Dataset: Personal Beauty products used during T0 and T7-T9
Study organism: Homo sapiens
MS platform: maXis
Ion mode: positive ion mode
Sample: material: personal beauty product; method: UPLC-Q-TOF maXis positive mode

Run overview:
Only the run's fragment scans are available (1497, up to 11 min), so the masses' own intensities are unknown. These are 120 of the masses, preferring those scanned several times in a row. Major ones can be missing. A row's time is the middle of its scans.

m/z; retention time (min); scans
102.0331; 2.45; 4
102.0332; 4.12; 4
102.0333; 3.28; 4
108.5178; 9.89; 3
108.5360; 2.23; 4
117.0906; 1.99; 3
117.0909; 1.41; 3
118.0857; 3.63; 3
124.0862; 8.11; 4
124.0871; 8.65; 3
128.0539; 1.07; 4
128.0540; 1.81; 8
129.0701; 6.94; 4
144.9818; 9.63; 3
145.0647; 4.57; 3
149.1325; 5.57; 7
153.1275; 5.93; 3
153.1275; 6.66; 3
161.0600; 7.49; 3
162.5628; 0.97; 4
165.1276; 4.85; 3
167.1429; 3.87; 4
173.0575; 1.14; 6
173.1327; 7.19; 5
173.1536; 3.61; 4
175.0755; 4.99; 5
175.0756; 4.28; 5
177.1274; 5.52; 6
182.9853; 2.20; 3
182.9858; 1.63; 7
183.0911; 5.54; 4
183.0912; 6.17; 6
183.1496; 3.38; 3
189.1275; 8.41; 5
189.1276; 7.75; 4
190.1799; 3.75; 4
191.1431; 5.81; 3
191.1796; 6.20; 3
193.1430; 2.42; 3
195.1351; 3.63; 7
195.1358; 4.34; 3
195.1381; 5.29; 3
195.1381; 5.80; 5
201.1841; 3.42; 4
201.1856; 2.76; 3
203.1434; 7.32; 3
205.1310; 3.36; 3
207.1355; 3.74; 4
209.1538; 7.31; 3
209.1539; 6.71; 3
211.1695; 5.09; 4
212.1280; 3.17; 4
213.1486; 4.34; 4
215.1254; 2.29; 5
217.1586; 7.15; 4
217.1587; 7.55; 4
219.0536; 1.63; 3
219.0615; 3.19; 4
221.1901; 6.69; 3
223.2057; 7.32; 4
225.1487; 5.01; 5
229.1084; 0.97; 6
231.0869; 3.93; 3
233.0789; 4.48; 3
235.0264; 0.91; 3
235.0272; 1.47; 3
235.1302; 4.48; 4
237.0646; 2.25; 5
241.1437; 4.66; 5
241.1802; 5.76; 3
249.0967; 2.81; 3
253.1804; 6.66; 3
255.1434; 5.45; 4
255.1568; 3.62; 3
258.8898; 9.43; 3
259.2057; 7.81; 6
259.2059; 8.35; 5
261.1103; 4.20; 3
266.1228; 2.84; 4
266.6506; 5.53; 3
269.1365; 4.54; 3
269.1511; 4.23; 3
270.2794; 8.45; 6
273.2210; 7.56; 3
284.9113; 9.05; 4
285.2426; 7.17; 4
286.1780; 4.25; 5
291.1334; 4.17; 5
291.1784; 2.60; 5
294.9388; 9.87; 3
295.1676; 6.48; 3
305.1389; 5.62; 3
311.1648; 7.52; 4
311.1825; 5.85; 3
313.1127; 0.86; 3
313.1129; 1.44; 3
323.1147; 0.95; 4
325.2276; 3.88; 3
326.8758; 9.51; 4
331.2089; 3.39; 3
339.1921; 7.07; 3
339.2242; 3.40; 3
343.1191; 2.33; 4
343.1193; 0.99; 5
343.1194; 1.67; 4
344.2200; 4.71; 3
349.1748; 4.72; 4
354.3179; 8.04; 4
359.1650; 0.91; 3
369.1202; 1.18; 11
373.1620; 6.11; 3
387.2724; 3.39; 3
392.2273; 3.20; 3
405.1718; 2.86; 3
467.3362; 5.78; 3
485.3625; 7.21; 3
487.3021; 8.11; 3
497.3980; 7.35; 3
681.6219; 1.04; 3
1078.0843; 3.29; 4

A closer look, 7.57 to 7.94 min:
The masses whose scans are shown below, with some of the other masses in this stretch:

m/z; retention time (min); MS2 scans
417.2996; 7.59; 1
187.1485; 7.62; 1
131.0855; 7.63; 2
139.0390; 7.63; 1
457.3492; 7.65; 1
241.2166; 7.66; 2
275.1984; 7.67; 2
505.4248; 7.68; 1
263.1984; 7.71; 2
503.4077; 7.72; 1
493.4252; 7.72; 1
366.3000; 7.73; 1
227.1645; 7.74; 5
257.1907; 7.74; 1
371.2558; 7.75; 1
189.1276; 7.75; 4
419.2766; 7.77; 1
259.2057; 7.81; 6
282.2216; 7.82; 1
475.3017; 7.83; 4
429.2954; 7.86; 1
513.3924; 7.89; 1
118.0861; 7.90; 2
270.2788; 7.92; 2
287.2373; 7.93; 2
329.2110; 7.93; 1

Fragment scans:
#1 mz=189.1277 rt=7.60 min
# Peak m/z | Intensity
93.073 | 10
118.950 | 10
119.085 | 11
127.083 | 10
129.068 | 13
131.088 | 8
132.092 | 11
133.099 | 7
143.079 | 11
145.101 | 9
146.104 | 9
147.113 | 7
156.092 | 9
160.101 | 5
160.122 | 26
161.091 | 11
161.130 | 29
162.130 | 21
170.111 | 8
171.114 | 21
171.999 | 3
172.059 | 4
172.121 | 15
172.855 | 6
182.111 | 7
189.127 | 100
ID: Assigned ions: 145.101 C11H13+, 119.085 C9H11+. Best ion formula, uncertain: C13H17O+.

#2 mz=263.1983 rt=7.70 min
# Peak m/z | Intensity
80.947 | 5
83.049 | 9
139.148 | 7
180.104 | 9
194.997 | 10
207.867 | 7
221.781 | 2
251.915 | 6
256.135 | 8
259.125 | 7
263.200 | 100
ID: Ion formula C15H28NaO2+; adduct and structure open. This ion alone may not settle the call.

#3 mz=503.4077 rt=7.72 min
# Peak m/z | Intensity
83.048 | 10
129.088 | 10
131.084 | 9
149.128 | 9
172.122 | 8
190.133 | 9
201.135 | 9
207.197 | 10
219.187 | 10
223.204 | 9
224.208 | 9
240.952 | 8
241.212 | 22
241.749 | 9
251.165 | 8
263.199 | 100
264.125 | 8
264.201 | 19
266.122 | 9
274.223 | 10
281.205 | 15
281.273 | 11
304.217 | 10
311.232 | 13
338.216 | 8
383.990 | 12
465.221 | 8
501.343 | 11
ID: Best ion formula, uncertain: C30H56NaO4+. This ion alone may not settle the call. Much of the strong signal is not assigned to this ion.

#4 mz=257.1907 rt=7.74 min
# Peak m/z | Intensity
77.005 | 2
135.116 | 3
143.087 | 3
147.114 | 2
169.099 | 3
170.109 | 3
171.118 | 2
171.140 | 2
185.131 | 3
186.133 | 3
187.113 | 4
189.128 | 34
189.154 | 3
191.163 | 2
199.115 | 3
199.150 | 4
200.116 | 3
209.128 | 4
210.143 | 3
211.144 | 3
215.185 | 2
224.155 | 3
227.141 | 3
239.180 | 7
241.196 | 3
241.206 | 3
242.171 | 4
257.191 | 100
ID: Peaks explained: 239.180 C18H23+, 189.128 C13H17O+. Best ion formula, uncertain: C18H25O+. (p = 0.81)

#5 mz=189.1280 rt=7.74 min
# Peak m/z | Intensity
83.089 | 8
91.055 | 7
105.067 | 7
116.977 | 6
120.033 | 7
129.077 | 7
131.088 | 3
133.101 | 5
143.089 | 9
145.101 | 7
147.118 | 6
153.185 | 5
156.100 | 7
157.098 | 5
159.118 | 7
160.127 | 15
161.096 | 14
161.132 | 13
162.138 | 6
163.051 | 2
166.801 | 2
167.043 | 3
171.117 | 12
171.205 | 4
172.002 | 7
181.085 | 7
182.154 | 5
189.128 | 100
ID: Mass differences fit H2O to 171.117, CO to 161.132, C2H4 to 161.096, CH2O to 159.118. Peaks explained: 171.117 C13H15+, 161.132 C12H17+, 161.096 C11H13O+. Best ion formula, uncertain: C13H17O+.

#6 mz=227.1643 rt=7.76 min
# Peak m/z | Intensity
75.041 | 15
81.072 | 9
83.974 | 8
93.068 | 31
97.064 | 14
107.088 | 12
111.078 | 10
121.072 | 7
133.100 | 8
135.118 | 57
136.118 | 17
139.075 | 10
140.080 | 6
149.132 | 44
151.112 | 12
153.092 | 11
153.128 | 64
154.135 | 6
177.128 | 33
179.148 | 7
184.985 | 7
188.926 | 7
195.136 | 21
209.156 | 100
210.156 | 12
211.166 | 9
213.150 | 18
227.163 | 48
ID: Assigned ions: 213.150 C12H21O3+, 195.136 C12H19O2+, 177.128 C12H17O+, 153.128 C10H17O+, 149.132 C11H17+, 135.118 C10H15+. Ion formula C13H23O3+; adduct and structure open. (p = 1.00)

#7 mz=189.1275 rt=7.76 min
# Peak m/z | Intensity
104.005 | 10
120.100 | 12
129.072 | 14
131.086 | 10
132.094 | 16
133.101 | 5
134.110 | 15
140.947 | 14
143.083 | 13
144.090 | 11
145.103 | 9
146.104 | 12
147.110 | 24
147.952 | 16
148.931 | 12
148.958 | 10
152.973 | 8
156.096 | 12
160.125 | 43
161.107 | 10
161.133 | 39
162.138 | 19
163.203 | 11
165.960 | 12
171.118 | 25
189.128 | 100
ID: Mass differences fit CO to 161.133. Peaks explained: 171.118 C13H15+, 161.133 C12H17+. Best ion formula, uncertain: C13H17O+.

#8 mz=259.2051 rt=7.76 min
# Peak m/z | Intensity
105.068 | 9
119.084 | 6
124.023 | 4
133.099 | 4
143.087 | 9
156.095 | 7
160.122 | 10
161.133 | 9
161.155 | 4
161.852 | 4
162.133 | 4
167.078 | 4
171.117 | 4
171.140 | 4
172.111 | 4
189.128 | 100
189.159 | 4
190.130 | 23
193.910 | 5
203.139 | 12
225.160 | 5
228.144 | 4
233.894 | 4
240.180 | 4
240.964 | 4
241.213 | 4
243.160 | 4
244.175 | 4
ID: Fragment formulas: 189.128 C13H17O+, 171.117 C13H15+, 161.133 C12H17+, 143.087 C11H11+, 105.068 C8H9+. Likely formula C18H26O ([M+H]+, ion C18H27O+). (p = 0.92).
Candidates for C18H26O [M+H]+, with the chance of each:
  Versalide, CCc1cc2c(cc1C(C)=O)C(C)(C)CCC2(C)C, p=0.20
  traseolide, CC(=O)c1cc2c(cc1C)C(C)(C)C(C)C2C(C)C, p=0.17
  other, p=0.63

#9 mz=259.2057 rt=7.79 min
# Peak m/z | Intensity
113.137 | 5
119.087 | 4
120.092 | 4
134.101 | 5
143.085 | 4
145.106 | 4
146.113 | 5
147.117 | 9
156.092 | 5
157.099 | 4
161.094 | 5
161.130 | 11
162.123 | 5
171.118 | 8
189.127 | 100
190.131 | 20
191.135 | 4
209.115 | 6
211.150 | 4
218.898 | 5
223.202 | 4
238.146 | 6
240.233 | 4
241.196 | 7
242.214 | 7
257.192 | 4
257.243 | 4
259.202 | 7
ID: Assigned ions: 241.196 C18H25+, 189.127 C13H17O+, 147.117 C11H15+, 143.085 C11H11+. Likely formula C18H26O ([M+H]+, ion C18H27O+). (p = 0.91).
Candidates for C18H26O [M+H]+, with the chance of each:
  Versalide, CCc1cc2c(cc1C(C)=O)C(C)(C)CCC2(C)C, p=0.38
  CC(=O)c1cc2c(cc1C)C(C)(C)CC(C)C2(C)C, p=0.04
  other, p=0.58

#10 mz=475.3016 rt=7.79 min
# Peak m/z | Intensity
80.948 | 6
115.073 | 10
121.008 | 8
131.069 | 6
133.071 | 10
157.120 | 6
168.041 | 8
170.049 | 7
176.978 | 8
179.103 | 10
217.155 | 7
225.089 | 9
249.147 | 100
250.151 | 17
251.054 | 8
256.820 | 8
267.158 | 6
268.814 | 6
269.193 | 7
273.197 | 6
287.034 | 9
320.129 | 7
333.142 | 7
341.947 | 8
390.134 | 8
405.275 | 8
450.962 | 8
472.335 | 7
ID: [2M+Na]+ of C13H22O3; a weak lead is Methyl dihydrojasmonate, CCCCCC1C(=O)CCC1CC(=O)OC or something close to it. This ion alone may not settle the call. (p = 0.61)

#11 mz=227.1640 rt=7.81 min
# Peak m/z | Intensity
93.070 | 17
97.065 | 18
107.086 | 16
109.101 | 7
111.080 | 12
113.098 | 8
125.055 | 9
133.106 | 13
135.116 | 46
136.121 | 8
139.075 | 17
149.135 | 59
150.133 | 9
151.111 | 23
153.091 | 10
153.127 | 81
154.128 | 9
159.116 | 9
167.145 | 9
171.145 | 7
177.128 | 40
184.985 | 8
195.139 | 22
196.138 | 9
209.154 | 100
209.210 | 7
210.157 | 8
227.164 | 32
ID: Mass differences fit H2O to 209.154. Fragments: 209.154 C13H21O2+, 153.127 C10H17O+, 135.116 C10H15+. [M+H]+ of C13H22O3; a weak lead is Methyl dihydrojasmonate, CCCCCC1C(=O)CCC1CC(=O)OC or something close to it. (p = 0.65)

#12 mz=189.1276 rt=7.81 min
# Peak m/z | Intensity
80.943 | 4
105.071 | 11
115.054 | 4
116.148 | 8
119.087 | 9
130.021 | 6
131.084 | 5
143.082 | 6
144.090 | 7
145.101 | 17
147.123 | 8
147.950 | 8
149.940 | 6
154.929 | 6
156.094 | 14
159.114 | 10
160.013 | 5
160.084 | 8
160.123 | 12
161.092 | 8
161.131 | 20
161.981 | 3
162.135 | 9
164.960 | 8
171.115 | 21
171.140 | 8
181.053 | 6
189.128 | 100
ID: Best ion formula, uncertain: C13H17O+.

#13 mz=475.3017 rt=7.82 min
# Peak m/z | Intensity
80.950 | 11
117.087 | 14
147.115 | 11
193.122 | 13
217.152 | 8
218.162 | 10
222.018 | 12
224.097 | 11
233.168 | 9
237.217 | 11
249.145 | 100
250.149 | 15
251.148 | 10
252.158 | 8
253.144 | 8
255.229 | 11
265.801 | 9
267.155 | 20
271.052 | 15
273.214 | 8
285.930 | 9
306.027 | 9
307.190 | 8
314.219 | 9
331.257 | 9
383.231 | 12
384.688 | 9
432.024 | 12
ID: [2M+Na]+ of C13H22O3; a weak lead is Methyl dihydrojasmonate, CCCCCC1C(=O)CCC1CC(=O)OC or something close to it. This ion alone may not settle the call. (p = 0.61)

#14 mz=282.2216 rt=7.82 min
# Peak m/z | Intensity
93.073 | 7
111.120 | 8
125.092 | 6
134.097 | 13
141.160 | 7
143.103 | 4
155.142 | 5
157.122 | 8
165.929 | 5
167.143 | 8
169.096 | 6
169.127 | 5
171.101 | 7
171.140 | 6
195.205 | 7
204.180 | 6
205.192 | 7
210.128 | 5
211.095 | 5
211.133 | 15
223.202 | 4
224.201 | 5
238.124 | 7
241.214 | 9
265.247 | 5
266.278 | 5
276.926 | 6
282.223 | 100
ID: Peaks explained: 210.128 C15H16N+, 134.097 C9H12N+. Best ion formula, uncertain: C20H28N+.

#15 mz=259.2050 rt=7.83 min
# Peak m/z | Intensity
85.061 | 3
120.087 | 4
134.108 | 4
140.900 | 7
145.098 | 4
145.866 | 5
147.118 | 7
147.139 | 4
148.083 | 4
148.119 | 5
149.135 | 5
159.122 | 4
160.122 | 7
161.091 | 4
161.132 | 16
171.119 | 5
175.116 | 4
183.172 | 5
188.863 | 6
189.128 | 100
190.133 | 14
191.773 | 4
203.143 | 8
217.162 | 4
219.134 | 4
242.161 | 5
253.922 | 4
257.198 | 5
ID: Likely formula C18H26O ([M+H]+, ion C18H27O+). This scan alone may not settle the call. (p = 0.85).
Candidates for C18H26O [M+H]+, with the chance of each:
  Versalide, CCc1cc2c(cc1C(C)=O)C(C)(C)CCC2(C)C, p=0.31
  CC(=O)c1cc2c(cc1C)C(C)(C)CC(C)C2(C)C, p=0.03
  other, p=0.66

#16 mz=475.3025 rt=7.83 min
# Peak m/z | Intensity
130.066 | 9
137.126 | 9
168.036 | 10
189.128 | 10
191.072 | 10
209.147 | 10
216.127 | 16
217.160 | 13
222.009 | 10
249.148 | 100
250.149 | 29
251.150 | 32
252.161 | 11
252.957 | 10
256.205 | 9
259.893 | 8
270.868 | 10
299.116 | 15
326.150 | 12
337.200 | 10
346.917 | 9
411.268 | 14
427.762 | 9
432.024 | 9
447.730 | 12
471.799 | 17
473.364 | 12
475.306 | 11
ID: Ion formula C26H44NaO6+; adduct and structure open. This ion alone may not settle the call.

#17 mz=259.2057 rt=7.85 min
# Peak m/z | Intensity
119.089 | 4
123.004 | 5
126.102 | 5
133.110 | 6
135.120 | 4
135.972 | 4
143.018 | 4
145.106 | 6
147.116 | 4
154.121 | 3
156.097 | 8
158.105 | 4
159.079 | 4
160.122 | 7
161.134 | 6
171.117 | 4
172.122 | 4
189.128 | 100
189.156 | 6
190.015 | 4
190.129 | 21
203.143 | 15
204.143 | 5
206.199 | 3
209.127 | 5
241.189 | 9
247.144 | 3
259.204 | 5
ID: Mass differences fit C4H8 to 203.143. Likely formula C18H26O ([M+H]+, ion C18H27O+). This scan alone may not settle the call. (p = 0.85).
Candidates for C18H26O [M+H]+, with the chance of each:
  Versalide, CCc1cc2c(cc1C(C)=O)C(C)(C)CCC2(C)C, p=0.31
  CC(=O)c1cc2c(cc1C)C(C)(C)CC(C)C2(C)C, p=0.03
  other, p=0.66

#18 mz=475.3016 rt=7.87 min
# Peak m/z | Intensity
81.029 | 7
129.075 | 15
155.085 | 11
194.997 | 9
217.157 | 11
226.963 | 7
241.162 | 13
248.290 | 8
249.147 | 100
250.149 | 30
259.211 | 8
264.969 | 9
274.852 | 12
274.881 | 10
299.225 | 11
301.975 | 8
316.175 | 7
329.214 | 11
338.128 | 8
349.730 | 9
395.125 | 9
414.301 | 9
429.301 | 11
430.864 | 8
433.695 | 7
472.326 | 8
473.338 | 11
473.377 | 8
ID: Ion formula C26H44NaO6+; adduct and structure open. This ion alone may not settle the call.

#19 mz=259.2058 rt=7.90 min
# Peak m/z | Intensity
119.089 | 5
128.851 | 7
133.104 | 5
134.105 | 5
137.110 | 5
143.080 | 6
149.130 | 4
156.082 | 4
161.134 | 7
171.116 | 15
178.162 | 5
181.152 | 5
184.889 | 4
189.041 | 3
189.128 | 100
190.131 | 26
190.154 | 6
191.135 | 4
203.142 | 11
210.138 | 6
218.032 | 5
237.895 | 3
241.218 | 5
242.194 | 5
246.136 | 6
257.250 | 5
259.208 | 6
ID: Mass differences fit C4H8 to 203.142. Likely formula C18H26O ([M+H]+, ion C18H27O+). This scan alone may not settle the call. (p = 0.85).
Candidates for C18H26O [M+H]+, with the chance of each:
  Versalide, CCc1cc2c(cc1C(C)=O)C(C)(C)CCC2(C)C, p=0.31
  CC(=O)c1cc2c(cc1C)C(C)(C)CC(C)C2(C)C, p=0.03
  other, p=0.66

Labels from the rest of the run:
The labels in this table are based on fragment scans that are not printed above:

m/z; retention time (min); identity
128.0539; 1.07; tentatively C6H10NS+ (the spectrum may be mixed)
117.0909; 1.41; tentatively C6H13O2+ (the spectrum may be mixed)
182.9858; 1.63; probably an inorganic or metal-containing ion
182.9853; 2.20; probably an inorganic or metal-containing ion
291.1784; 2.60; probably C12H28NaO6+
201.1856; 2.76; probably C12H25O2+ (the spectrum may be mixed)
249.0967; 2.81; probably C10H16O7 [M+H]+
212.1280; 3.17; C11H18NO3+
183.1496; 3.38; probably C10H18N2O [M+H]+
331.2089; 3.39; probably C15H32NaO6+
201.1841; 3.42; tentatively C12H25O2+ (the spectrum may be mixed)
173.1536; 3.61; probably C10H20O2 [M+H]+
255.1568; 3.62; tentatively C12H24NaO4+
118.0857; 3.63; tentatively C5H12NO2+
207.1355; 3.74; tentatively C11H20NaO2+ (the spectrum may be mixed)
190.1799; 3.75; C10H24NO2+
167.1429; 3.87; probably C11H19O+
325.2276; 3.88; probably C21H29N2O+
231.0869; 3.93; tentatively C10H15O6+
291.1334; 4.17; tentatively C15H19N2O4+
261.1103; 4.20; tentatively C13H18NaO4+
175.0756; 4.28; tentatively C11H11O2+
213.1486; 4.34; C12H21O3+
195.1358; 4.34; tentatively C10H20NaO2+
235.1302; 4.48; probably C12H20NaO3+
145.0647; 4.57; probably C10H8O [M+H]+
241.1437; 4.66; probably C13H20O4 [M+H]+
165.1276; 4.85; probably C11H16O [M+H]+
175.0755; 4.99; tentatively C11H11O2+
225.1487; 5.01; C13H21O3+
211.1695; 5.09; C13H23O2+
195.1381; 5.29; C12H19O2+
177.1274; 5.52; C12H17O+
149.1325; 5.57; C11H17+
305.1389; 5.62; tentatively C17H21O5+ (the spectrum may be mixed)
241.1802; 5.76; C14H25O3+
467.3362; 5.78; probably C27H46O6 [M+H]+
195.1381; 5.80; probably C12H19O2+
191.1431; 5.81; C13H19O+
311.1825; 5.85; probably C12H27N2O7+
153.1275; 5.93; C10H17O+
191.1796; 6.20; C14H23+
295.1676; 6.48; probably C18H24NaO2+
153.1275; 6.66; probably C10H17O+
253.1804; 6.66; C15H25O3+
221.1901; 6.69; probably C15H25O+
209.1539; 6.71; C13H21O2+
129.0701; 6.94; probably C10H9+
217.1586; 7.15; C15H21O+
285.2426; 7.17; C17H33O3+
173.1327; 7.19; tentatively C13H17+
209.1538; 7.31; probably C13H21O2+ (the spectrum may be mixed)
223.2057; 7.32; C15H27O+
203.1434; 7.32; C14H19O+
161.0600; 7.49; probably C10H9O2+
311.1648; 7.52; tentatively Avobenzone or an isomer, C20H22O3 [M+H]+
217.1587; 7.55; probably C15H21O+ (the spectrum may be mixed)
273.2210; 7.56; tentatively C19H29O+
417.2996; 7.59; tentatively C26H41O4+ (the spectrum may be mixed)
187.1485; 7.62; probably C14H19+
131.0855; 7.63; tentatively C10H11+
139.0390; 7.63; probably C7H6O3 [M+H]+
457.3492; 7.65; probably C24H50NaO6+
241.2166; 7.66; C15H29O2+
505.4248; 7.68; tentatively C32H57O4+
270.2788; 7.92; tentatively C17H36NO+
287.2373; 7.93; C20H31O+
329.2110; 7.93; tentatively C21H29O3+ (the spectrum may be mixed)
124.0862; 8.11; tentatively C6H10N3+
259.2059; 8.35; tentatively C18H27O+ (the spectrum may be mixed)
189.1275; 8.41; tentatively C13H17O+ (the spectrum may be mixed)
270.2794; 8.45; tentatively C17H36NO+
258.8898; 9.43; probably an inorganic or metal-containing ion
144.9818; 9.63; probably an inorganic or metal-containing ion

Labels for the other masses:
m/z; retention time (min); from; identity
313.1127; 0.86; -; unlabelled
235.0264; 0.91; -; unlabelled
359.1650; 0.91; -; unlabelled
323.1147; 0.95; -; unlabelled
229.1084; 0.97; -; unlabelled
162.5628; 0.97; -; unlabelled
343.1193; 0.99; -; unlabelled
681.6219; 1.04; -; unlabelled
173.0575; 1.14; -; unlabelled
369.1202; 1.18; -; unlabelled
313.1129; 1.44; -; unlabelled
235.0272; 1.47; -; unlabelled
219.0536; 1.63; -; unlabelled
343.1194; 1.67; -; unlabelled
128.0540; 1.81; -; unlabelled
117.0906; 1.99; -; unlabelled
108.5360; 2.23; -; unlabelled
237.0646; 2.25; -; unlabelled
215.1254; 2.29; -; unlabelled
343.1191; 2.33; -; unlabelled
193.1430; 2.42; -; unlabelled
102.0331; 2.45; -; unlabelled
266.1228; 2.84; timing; probably [M+NH4]+ of the molecule that gives 249.0967 (C10H16O7)
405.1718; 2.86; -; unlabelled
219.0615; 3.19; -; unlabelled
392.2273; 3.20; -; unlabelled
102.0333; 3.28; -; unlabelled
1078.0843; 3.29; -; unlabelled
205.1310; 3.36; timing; probably [M+Na]+ of the molecule that gives 183.1496 (C10H18N2O)
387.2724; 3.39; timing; probably [2M+Na]+ of the molecule that gives 183.1496 (C10H18N2O)
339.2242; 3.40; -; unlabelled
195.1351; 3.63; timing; probably [M+Na]+ of the molecule that gives 173.1536 (C10H20O2)
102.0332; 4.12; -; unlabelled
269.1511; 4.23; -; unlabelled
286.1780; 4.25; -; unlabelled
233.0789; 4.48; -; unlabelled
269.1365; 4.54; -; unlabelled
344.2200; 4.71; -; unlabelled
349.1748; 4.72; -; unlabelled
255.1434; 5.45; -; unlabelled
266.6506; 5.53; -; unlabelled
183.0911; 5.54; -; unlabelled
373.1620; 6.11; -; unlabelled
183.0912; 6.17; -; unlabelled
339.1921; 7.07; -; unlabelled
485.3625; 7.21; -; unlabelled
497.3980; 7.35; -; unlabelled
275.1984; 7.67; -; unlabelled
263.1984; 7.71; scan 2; probably C15H28NaO2+
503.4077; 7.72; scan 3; tentatively C30H56NaO4+ (the spectrum may be mixed)
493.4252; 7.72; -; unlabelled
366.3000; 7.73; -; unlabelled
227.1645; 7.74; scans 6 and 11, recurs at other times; tentatively Methyl dihydrojasmonate or an isomer, C13H22O3 [M+H]+ (perhaps background, or a peak's tail)
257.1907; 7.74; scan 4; tentatively C18H25O+
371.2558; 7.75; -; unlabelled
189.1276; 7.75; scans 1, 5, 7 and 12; tentatively C13H17O+
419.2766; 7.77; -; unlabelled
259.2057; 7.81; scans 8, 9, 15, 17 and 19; probably C18H26O [M+H]+
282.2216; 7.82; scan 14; tentatively C20H28N+
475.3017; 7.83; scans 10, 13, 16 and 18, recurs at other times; tentatively Methyl dihydrojasmonate or an isomer, C13H22O3 [2M+Na]+ (perhaps background, or a peak's tail)
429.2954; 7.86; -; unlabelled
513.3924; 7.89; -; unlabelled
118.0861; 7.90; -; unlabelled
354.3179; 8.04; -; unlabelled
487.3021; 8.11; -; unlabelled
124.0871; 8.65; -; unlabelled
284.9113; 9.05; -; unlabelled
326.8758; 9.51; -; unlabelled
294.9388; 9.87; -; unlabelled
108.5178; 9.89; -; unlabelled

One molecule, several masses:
- At 2.81 min, 2 masses probably come from one molecule, C10H16O7: 249.0967 [M+H]+ and 266.1228 [M+NH4]+.
- At 3.38 min, 3 masses probably come from one molecule, C10H18N2O: 183.1496 [M+H]+, 205.1310 [M+Na]+ and 387.2724 [2M+Na]+.
- At 3.61 min, 2 masses probably come from one molecule, C10H20O2: 173.1536 [M+H]+ and 195.1351 [M+Na]+.